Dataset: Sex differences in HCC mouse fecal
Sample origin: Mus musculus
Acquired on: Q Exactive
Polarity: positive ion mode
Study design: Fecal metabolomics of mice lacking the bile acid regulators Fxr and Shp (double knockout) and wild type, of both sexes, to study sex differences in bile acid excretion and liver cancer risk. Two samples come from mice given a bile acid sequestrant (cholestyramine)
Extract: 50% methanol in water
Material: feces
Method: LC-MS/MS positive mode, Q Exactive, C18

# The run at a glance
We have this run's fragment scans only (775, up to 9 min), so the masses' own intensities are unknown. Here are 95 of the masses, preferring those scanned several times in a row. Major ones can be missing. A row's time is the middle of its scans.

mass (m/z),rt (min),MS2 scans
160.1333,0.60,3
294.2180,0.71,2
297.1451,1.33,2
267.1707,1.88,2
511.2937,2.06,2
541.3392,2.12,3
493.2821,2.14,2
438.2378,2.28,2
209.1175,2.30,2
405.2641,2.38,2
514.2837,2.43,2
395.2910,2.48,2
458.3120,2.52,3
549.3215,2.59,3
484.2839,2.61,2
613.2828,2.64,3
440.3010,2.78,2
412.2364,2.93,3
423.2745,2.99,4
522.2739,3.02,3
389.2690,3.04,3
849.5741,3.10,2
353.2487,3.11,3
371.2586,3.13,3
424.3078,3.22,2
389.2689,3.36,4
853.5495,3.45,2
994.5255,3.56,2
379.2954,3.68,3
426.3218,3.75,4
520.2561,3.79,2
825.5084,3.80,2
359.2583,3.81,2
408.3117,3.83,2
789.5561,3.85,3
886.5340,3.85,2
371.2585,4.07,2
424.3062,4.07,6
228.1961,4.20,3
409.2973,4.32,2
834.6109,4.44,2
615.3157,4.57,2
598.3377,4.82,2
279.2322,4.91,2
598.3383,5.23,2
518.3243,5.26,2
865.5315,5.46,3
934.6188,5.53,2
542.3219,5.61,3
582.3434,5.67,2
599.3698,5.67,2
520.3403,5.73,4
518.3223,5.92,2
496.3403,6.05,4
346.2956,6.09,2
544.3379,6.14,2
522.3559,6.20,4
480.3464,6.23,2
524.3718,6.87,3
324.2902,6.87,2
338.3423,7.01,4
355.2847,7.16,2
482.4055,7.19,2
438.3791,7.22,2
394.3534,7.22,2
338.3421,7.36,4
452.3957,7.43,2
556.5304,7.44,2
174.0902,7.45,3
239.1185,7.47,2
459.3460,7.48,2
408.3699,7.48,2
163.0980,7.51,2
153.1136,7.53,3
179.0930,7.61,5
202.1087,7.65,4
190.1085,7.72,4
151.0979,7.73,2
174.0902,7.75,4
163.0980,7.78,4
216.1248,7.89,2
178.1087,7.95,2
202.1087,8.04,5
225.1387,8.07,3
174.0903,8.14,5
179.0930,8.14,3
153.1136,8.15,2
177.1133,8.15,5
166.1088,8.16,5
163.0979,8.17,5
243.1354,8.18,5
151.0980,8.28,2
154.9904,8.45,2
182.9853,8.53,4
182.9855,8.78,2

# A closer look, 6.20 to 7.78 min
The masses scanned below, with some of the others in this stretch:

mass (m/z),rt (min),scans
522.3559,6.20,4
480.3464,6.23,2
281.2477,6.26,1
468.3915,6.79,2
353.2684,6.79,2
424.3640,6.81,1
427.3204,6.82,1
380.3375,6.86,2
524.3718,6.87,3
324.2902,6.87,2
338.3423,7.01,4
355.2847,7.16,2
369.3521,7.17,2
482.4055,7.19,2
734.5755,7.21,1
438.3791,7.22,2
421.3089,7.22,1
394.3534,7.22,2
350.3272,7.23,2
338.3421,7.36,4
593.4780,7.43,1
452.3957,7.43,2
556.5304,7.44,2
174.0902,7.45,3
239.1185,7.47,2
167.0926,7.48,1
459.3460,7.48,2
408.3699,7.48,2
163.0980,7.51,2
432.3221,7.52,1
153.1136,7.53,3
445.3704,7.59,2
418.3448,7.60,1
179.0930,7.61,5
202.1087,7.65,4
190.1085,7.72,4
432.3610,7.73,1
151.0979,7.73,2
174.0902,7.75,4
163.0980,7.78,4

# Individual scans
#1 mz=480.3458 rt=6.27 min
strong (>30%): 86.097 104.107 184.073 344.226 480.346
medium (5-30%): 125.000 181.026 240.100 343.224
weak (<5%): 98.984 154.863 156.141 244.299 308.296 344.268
Ion C24H51NO6P+, likely [M+H]+ of C24H50NO6P; structure open. (p = 0.98). Class: Glycerophospholipids.
Fragment ions:
- 86.097: C5H12N+
- 104.107: C5H14NO+
- 125.000: C2H6O4P+
- 181.026: C5H10O5P+
- 184.073: C5H15NO4P+
- 240.100: C8H19NO5P+
- 343.224: C15H36O6P+
- 480.346: C24H51NO6P+ precursor

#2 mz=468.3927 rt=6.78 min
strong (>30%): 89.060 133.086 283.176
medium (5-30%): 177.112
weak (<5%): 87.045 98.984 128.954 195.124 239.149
Small ions: 133.086 C6H13O3+, 89.060 C4H9O2+. No formula scored well. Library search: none.

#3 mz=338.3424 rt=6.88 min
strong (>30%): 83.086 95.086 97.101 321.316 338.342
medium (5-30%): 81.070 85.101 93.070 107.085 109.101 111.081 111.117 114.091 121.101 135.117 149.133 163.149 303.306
Ion C22H44NO+, likely [M+H]+ of C22H43NO; structure open. (p = 0.96). Class: Fatty Acyls.
Fragment ions:
- 81.070: C6H9+
- 83.086: C6H11+
- 85.101: C6H13+
- 93.070: C7H9+
- 95.086: C7H11+
- 97.101: C7H13+
- 107.085: C8H11+
- 109.101: C8H13+
- 111.081: C7H11O+
- 111.117: C8H15+
- 114.091: C6H12NO+
- 121.101: C9H13+
- 135.117: C10H15+
- 149.133: C11H17+
- 163.149: C12H19+
- 303.306: C22H39+ (loss of H2O + NH3)
- 321.316: C22H41O+ (loss of NH3)
- 338.342: C22H44NO+ precursor

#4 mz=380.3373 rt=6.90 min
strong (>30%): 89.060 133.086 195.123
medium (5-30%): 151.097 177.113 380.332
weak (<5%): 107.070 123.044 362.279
Tentatively 3,6,9,12-Tetraoxatetracosan-1-ol, CCCCCCCCCCCCOCCOCCOCCOCCO or a related isomer (C20H42O5, [M+NH4]+). (p = 0.69). Class: Organooxygen compounds.
Fragment ions:
- 107.070: C4H11O3+
- 151.097: C6H15O4+
- 195.123: C8H19O5+

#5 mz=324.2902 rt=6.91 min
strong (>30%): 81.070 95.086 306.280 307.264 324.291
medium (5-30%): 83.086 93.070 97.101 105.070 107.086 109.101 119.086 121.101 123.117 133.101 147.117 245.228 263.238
Ion C20H38NO2+, likely [M+H]+ of C20H37NO2; structure open. (p = 0.97).
Fragment ions:
- 81.070: C6H9+
- 83.086: C6H11+
- 93.070: C7H9+
- 95.086: C7H11+
- 97.101: C7H13+
- 105.070: C8H9+
- 107.086: C8H11+
- 109.101: C8H13+
- 119.086: C9H11+
- 121.101: C9H13+
- 123.117: C9H15+
- 133.101: C10H13+
- 147.117: C11H15+
- 245.228: C18H29+
- 263.238: C18H31O+ (loss of C2H7NO)
- 306.280: C20H36NO+ (loss of H2O)
- 307.264: C20H35O2+ (loss of NH3)
- 324.291: C20H38NO2+ precursor

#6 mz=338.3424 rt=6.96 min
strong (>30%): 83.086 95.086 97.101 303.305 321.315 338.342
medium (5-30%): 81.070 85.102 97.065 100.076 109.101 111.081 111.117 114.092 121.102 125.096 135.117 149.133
Ion C22H44NO+, likely [M+H]+ of C22H43NO; structure open. (p = 0.98). Class: Fatty Acyls.
Fragment ions:
- 81.070: C6H9+
- 83.086: C6H11+
- 85.102: C6H13+
- 95.086: C7H11+
- 97.065: C6H9O+
- 97.101: C7H13+
- 100.076: C5H10NO+
- 109.101: C8H13+
- 111.081: C7H11O+
- 111.117: C8H15+
- 114.092: C6H12NO+
- 121.102: C9H13+
- 125.096: C8H13O+
- 135.117: C10H15+
- 149.133: C11H17+
- 303.305: C22H39+ (loss of H2O + NH3)
- 321.315: C22H41O+ (loss of NH3)
- 338.342: C22H44NO+ precursor

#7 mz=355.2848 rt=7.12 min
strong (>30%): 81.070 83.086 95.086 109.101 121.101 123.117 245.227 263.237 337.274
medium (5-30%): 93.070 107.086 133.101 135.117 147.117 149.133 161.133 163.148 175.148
Ion C21H39O4+, likely [M+H]+ of C21H38O4; structure open. (p = 0.95).
Fragment ions:
- 81.070: C6H9+
- 83.086: C6H11+
- 93.070: C7H9+
- 95.086: C7H11+
- 107.086: C8H11+
- 109.101: C8H13+
- 121.101: C9H13+
- 123.117: C9H15+
- 133.101: C10H13+
- 135.117: C10H15+
- 147.117: C11H15+
- 149.133: C11H17+
- 161.133: C12H17+
- 163.148: C12H19+
- 175.148: C13H19+
- 245.227: C18H29+
- 263.237: C18H31O+ (loss of C3H8O3)
- 337.274: C21H37O3+ (loss of H2O)

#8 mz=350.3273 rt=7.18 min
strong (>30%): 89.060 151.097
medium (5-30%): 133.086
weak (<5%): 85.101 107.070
Tentatively 2-[2-(2-tridecoxyethoxy)ethoxy]ethanol, CCCCCCCCCCCCCOCCOCCOCCO or a related isomer (C19H40O4, [M+NH4]+). (p = 0.50). Class: Organooxygen compounds.
Fragment ions:
- 107.070: C4H11O3+
- 151.097: C6H15O4+

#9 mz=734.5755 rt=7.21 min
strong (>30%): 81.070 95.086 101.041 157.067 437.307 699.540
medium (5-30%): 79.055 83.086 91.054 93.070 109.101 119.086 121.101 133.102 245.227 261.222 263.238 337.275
Precursor loses H2O + NH3 to 699.540. Small ions: 133.102 C10H13+, 121.101 C9H13+, 119.086 C9H11+, 109.101 C8H13+, 95.086 C7H11+, 93.070 C7H9+, 91.054 C7H7+, 83.086 C6H11+, 81.070 C6H9+, 79.055 C6H7+. No formula scored well. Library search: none.

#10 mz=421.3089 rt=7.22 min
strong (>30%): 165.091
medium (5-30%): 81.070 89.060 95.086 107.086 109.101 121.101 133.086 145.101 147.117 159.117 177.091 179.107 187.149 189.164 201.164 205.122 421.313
Ion formula probably C29H41O2+. (p = 0.76).
Fragment ions:
- 81.070: C6H9+
- 95.086: C7H11+
- 107.086: C8H11+
- 109.101: C8H13+
- 121.101: C9H13+
- 145.101: C11H13+
- 147.117: C11H15+
- 159.117: C12H15+
- 165.091: C10H13O2+
- 177.091: C11H13O2+
- 179.107: C11H15O2+
- 187.149: C14H19+
- 189.164: C14H21+
- 201.164: C15H21+
- 205.122: C13H17O2+
- 421.313: C29H41O2+ precursor
Chance of each structure:
- CC(C)=CCCC(C)=CC=CC(C)=CC=CC1(C)CCc2c(C)c(O)c(C)c(C)c2O1 as [M+H]+ 0.19
- COc1cc(C)c(OC)c(CC=C(C)CC(O)C=C(C)CCC=C(C)C(O)CC=C(C)C)c1 as [M+H-2H2O]+ (in silico) 0.05
- CC(=CCCC(C)=CCCC1(C)CCc2c(C)c(O)c(C)c(C)c2O1)CCC=C(CO)CO as [M+H-2H2O]+ 0.03
- none of these 0.73

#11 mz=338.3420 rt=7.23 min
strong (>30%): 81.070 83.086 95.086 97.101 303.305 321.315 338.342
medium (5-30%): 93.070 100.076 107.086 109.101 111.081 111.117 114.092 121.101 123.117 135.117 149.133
Ion C22H44NO+, likely [M+H]+ of C22H43NO; structure open. (p = 0.98).
Fragment ions:
- 81.070: C6H9+
- 83.086: C6H11+
- 93.070: C7H9+
- 95.086: C7H11+
- 97.101: C7H13+
- 100.076: C5H10NO+
- 107.086: C8H11+
- 109.101: C8H13+
- 111.081: C7H11O+
- 111.117: C8H15+
- 114.092: C6H12NO+
- 121.101: C9H13+
- 123.117: C9H15+
- 135.117: C10H15+
- 149.133: C11H17+
- 303.305: C22H39+ (loss of H2O + NH3)
- 321.315: C22H41O+ (loss of NH3)
- 338.342: C22H44NO+ precursor

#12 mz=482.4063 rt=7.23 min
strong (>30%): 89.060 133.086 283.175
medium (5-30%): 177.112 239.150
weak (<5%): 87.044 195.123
Ion C25H56NO7+, likely [M+NH4]+ of C25H52O7; structure open. (p = 0.89). Class: Organooxygen compounds.
Fragment ions:
- 239.150: C10H23O6+
- 283.175: C12H27O7+
Chance of each structure for C25H52O7 [M+NH4]+:
- CCCCCCCCCCCCCOCCOCCOCCOCCOCCOCCO 0.27
- CCCCCCCCCCCC(C)OCCOCCOCCOCCOCCOCCO (in silico) 0.08
- none of these 0.65

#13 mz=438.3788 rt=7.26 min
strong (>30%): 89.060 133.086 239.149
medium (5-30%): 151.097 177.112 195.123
Ion C23H52NO6+, likely [M+NH4]+ of C23H48O6; structure open. (p = 0.89). Class: Organooxygen compounds.
Fragment ions:
- 151.097: C6H15O4+
- 195.123: C8H19O5+
- 239.149: C10H23O6+
Chance of each structure for C23H48O6 [M+NH4]+:
- 2-[2-[2-[2-(2-tridecoxyethoxy)ethoxy]ethoxy]ethoxy]ethanol, CCCCCCCCCCCCCOCCOCCOCCOCCOCCO 0.20
- CCCCCCCCCCCC(C)OCCOCCOCCOCCOCCO (in silico) 0.11
- none of these 0.69

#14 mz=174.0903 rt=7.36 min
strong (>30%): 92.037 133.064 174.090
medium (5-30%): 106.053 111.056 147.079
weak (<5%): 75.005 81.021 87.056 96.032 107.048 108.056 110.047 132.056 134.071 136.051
Precursor loses HCN to 147.079. Small ions: 132.056 C7H6N3+. No formula scored well. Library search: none.

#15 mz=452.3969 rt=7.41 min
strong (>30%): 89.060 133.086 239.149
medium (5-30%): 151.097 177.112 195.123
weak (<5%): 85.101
Likely CCCCCCCCCCCCCCOCCOCCOCCOCCOCCO or a close isomer (C24H50O6, [M+NH4]+). (p = 0.75).
Fragment ions:
- 151.097: C6H15O4+
- 195.123: C8H19O5+
- 239.149: C10H23O6+

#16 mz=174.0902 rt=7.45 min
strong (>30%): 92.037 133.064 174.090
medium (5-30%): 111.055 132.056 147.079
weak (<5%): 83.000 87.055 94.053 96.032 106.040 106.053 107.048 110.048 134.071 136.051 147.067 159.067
Precursor loses HCN to 147.079. Small ions: 134.071 C7H8N3+, 132.056 C7H6N3+. No formula scored well. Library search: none.

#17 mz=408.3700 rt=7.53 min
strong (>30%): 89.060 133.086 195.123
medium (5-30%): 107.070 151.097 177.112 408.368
Tentatively 2-[2-[2-(2-tetradecoxyethoxy)ethoxy]ethoxy]ethanol, CCCCCCCCCCCCCCOCCOCCOCCOCCO or a related isomer (C22H46O5, [M+NH4]+). (p = 0.65). Class: Organooxygen compounds.
Fragment ions:
- 107.070: C4H11O3+
- 151.097: C6H15O4+
- 195.123: C8H19O5+
- 408.368: C22H50NO5+ precursor

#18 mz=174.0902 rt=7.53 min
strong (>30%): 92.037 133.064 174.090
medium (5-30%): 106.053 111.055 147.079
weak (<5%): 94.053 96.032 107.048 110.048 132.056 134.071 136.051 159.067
Precursor loses HCN to 147.079. Small ions: 132.056 C7H6N3+. No formula scored well. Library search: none.

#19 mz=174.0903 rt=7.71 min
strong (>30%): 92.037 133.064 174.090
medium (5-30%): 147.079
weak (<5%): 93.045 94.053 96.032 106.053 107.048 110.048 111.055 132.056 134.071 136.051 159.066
Precursor loses HCN to 147.079. Small ions: 134.071 C7H8N3+, 132.056 C7H6N3+. No formula scored well. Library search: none.

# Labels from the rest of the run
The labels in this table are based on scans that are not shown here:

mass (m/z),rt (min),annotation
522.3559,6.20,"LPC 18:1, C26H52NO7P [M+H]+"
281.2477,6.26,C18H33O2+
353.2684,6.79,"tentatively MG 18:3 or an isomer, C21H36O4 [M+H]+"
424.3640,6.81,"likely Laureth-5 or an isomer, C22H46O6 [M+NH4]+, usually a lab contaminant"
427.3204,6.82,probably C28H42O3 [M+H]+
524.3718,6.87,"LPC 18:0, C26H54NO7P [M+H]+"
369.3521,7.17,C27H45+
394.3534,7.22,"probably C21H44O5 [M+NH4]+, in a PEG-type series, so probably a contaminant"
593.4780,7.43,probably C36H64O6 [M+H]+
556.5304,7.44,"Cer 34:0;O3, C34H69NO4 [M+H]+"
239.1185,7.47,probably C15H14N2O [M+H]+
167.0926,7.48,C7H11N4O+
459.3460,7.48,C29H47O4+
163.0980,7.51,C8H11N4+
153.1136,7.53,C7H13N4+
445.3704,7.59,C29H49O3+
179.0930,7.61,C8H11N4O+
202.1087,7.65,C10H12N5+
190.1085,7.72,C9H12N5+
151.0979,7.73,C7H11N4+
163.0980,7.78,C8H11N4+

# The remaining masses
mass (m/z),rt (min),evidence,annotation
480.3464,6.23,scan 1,probably C24H50NO6P [M+H]+
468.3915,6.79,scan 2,unassigned
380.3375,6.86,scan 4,"tentatively 3,6,9,12-Tetraoxatetracosan-1-ol or an isomer, C20H42O5 [M+NH4]+, usually a lab contaminant"
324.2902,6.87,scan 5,probably C20H37NO2 [M+H]+
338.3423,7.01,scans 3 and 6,probably C22H43NO [M+H]+
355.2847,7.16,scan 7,probably C21H38O4 [M+H]+
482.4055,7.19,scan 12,"probably C25H52O7 [M+NH4]+, in a PEG-type series, so probably a contaminant"
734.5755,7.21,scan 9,unassigned
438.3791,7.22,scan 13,"probably C23H48O6 [M+NH4]+, in a PEG-type series, so probably a contaminant"
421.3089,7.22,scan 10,tentatively C29H41O2+
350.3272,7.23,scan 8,"tentatively 2-[2-(2-tridecoxyethoxy)ethoxy]ethanol or an isomer, C19H40O4 [M+NH4]+, usually a lab contaminant"
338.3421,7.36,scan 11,probably C22H43NO [M+H]+
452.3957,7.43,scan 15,"likely CCCCCCCCCCCCCCOCCOCCOCCOCCOCCO or an isomer, C24H50O6 [M+NH4]+, usually a lab contaminant"
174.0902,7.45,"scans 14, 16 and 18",unassigned
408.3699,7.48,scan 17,"tentatively 2-[2-[2-(2-tetradecoxyethoxy)ethoxy]ethoxy]ethanol or an isomer, C22H46O5 [M+NH4]+, usually a lab contaminant"
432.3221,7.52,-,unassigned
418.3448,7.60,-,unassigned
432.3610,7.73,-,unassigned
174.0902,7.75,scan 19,unassigned